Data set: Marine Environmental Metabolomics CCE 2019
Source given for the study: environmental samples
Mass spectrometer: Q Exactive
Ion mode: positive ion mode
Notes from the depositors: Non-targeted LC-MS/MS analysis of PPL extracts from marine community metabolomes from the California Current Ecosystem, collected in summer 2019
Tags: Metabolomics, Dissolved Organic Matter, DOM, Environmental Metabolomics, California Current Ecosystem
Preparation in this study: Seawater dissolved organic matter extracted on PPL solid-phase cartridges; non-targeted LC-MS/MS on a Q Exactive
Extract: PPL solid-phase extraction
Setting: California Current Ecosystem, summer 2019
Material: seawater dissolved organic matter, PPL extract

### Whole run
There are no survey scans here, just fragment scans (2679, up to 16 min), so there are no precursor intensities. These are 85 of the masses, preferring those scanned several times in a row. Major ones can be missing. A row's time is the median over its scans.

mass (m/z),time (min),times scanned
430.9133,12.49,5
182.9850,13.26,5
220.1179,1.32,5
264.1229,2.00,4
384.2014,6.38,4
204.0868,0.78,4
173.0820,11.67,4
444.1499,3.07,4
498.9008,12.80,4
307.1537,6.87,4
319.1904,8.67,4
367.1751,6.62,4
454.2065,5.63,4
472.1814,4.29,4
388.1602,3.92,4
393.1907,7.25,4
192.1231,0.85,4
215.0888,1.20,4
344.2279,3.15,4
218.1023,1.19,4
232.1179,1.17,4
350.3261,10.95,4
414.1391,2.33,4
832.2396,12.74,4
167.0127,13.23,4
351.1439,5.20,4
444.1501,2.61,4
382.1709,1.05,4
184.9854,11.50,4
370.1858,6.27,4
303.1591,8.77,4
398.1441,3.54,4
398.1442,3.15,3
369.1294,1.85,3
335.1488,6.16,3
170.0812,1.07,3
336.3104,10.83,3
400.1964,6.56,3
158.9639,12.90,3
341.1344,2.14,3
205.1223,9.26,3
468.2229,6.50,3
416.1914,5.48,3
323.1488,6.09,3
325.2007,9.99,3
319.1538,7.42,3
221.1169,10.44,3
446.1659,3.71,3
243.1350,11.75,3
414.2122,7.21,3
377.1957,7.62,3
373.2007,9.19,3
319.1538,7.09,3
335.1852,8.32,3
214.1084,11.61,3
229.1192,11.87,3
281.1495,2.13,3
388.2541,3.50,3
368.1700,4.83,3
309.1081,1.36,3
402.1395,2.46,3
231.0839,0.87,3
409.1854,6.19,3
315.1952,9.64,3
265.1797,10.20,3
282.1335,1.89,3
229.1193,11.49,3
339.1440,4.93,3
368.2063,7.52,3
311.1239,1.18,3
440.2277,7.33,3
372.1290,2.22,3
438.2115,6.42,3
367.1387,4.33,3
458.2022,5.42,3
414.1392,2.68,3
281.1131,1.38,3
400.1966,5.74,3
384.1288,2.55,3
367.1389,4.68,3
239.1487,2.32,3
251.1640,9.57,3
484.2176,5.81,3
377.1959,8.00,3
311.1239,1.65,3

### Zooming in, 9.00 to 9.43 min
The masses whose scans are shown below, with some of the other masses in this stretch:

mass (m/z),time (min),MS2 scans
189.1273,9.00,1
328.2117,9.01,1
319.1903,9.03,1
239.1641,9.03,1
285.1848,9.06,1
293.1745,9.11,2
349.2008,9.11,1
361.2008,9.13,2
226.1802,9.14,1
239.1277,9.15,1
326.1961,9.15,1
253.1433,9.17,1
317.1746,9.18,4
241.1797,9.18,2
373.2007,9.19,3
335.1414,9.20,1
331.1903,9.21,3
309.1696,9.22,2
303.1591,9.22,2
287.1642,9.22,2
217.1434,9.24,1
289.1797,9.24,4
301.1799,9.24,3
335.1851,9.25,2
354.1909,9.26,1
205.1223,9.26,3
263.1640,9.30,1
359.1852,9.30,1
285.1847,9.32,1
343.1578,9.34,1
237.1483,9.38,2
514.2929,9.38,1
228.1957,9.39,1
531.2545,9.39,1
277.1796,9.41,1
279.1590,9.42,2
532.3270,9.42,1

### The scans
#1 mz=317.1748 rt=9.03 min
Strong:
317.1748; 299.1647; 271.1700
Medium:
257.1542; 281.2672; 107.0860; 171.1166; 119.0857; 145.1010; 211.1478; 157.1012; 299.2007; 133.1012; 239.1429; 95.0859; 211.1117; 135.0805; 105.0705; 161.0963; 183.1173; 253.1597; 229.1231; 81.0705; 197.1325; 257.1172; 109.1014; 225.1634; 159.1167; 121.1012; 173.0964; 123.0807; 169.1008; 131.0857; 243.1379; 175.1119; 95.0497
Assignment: Ion formula C19H25O4+; adduct and structure open.

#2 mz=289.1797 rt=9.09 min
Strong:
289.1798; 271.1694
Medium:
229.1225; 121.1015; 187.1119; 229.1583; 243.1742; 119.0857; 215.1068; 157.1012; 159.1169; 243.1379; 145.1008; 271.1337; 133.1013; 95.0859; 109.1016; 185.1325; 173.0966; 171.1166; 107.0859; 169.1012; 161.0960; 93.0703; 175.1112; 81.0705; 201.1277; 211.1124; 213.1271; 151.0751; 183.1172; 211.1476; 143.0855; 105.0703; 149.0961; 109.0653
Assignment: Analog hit: 3,8,12,16-tetramethyl-7,18-dioxatricyclo[13.3.0.06,8]octadeca-2,11,15-trien-17-one | CC1=CCCC2(C)OC2CCC(C)=CC2OC(=O)C(C)=C2CC1 | [M+H]+ | delta -28.0313 | -C2H4. Formula C18H24O3, [M+H]+. The formula is firmer than the structure.

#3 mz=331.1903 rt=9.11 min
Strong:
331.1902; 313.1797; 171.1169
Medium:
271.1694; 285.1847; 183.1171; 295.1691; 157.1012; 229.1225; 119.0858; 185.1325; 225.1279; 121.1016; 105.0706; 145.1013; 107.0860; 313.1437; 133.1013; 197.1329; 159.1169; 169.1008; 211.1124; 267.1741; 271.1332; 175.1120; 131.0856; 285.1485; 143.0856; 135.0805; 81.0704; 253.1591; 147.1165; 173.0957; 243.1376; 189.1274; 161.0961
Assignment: Ion formula C20H27O4+; adduct and structure open.

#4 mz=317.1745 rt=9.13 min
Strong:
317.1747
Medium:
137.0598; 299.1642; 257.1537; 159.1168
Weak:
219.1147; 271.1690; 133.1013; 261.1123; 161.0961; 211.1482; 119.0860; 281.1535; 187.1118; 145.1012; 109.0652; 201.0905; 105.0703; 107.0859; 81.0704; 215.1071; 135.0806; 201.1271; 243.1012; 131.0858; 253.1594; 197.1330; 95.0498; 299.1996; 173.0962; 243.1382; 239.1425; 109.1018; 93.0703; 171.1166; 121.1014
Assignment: Ion formula C19H25O4+; adduct and structure open.

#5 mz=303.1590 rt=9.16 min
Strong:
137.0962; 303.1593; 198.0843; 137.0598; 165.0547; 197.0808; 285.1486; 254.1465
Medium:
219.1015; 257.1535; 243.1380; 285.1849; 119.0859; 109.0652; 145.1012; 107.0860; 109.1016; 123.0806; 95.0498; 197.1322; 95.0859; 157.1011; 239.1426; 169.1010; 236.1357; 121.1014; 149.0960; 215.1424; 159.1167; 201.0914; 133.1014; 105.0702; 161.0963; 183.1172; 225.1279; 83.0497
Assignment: Ion formula C18H23O4+; adduct and structure open.

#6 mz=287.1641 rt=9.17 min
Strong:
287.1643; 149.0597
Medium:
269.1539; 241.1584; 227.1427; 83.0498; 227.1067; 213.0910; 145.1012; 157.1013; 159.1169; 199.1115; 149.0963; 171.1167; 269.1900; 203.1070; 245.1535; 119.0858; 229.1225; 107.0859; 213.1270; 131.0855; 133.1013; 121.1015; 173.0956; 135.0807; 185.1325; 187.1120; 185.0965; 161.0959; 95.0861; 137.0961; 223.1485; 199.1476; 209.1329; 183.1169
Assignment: Ion formula C18H23O3+; adduct and structure open.

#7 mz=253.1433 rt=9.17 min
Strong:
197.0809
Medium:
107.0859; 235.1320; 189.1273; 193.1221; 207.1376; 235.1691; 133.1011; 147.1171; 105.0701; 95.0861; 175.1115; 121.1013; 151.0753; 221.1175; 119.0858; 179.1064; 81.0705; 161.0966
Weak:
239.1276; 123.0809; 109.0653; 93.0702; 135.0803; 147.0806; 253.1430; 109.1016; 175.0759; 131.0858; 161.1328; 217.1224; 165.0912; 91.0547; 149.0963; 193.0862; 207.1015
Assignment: Likely formula C14H20O4 ([M+H]+, ion C14H21O4+).

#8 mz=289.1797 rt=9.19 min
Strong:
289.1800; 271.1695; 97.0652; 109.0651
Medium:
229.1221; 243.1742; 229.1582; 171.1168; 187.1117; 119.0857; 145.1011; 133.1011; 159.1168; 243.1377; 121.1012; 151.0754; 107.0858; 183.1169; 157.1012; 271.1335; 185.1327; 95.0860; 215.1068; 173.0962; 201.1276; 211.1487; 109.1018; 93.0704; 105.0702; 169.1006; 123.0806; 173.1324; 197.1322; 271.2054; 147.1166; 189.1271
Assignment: Ion formula C18H25O3+; adduct and structure open.

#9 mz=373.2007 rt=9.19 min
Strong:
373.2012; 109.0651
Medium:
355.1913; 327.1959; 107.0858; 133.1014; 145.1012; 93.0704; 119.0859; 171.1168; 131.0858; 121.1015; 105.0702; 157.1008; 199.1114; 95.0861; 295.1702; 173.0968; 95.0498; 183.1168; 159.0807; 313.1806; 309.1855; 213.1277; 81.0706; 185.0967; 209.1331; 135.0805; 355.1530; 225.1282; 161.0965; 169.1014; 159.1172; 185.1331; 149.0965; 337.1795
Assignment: Ion formula C22H29O5+; adduct and structure open.

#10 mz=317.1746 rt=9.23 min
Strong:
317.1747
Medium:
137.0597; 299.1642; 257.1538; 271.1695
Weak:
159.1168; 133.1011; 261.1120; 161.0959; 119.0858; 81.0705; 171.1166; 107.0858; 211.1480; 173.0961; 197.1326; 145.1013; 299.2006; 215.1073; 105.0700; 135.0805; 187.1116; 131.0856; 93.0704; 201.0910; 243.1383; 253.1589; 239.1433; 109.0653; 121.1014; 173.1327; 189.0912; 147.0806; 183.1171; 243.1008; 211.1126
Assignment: Ion formula C19H25O4+; adduct and structure open.

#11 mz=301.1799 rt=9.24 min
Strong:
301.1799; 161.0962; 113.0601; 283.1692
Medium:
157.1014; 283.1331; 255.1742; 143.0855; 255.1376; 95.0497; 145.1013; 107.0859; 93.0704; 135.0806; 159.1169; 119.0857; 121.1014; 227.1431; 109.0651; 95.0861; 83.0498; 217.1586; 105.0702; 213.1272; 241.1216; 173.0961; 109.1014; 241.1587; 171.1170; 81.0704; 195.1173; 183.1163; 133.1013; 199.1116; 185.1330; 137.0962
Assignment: Ion formula C19H25O3+; adduct and structure open.

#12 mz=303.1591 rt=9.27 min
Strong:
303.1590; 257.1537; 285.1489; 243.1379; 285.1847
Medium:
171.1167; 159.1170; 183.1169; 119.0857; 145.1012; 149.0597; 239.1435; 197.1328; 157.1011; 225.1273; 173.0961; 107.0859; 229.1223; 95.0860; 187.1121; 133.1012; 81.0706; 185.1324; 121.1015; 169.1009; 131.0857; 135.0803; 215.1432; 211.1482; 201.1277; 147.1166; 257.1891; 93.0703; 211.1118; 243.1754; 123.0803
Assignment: Ion formula C18H23O4+; adduct and structure open.

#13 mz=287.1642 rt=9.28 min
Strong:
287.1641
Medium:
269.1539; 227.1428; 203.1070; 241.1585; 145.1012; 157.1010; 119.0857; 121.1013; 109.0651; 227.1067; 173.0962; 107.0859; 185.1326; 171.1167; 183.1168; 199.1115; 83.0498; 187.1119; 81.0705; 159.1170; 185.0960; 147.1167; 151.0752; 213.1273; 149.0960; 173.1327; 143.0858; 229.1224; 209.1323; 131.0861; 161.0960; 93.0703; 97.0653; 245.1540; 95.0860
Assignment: Ion formula C18H23O3+; adduct and structure open.

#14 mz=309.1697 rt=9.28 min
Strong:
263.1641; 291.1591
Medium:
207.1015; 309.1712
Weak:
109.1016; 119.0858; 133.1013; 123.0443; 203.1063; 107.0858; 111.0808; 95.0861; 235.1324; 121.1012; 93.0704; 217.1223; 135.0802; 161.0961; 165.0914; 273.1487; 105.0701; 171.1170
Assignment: Level 3: related to the [M+H]+ ion of a known compound, CC(C(=O)O)=C1CCC2(C)CCC(O)C(C)C2C1=O, with +C2H2O (+42.0106 Da). Formula C17H24O5, [M+H]+. The scaffold is a hypothesis.

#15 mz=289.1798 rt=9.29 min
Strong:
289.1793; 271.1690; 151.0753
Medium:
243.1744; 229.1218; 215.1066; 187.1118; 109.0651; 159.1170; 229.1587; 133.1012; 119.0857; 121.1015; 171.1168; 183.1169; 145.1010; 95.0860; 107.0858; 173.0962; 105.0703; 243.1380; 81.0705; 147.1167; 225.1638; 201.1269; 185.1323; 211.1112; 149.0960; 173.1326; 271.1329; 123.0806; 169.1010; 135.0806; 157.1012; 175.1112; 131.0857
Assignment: Ion formula C18H25O3+; adduct and structure open.

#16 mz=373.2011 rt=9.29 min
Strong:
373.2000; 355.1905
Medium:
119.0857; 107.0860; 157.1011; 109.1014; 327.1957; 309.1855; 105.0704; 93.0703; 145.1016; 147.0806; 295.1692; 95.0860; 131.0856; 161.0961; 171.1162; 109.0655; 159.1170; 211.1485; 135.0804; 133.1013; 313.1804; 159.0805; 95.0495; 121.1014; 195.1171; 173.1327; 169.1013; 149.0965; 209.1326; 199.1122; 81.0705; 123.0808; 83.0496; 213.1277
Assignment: Ion formula C22H29O5+; adduct and structure open.

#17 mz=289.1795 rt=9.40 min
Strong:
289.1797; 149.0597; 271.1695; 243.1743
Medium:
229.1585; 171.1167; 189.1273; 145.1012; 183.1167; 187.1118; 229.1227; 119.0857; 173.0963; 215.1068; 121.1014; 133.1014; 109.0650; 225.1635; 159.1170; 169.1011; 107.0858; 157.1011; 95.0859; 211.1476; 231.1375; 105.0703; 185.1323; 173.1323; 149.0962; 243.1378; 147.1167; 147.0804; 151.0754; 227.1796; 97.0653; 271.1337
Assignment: Level 3: related to the [M+H]+ ion of 3,8,12,16-tetramethyl-7,18-dioxatricyclo[13.3.0.06,8]octadeca-2,11,15-trien-17-one, CC1=CCCC2(C)OC2CCC(C)=CC2OC(=O)C(C)=C2CC1, with -C2H4 (-28.0313 Da). Formula C18H24O3, [M+H]+. The link is tentative.

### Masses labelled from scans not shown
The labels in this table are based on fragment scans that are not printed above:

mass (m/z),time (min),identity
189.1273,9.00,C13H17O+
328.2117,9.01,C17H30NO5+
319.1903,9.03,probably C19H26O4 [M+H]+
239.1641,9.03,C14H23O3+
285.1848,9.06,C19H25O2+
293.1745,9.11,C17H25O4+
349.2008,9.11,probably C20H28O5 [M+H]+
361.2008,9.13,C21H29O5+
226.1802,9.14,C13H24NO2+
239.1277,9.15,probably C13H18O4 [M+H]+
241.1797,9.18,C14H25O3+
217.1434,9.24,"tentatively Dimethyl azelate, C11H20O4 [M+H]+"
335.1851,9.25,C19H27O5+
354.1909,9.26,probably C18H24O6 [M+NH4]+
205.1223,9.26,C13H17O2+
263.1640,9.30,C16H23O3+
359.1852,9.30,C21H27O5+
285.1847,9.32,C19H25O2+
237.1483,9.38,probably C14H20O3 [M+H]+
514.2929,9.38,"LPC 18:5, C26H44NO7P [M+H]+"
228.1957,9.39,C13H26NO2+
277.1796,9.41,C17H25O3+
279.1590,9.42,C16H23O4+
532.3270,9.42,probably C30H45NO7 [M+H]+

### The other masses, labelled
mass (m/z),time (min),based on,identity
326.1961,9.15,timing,probably [M+NH4]+ of the molecule that gives 309.1696 (C17H24O5)
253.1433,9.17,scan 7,probably C14H20O4 [M+H]+
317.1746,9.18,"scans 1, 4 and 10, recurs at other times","C19H25O4+ (perhaps background, or a peak's tail)"
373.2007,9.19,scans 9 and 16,C22H29O5+
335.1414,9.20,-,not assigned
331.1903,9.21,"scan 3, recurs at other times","C20H27O4+ (perhaps background, or a peak's tail)"
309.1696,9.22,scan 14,probably C17H24O5 [M+H]+
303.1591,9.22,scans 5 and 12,C18H23O4+
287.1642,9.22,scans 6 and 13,C18H23O3+
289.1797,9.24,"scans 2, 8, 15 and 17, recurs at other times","probably C18H24O3 [M+H]+ (perhaps background, or a peak's tail)"
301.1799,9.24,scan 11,C19H25O3+
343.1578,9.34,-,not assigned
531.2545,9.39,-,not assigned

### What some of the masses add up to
- At 9.22 min, 2 masses probably come from one molecule, C17H24O5: 309.1696 [M+H]+ and 326.1961 [M+NH4]+.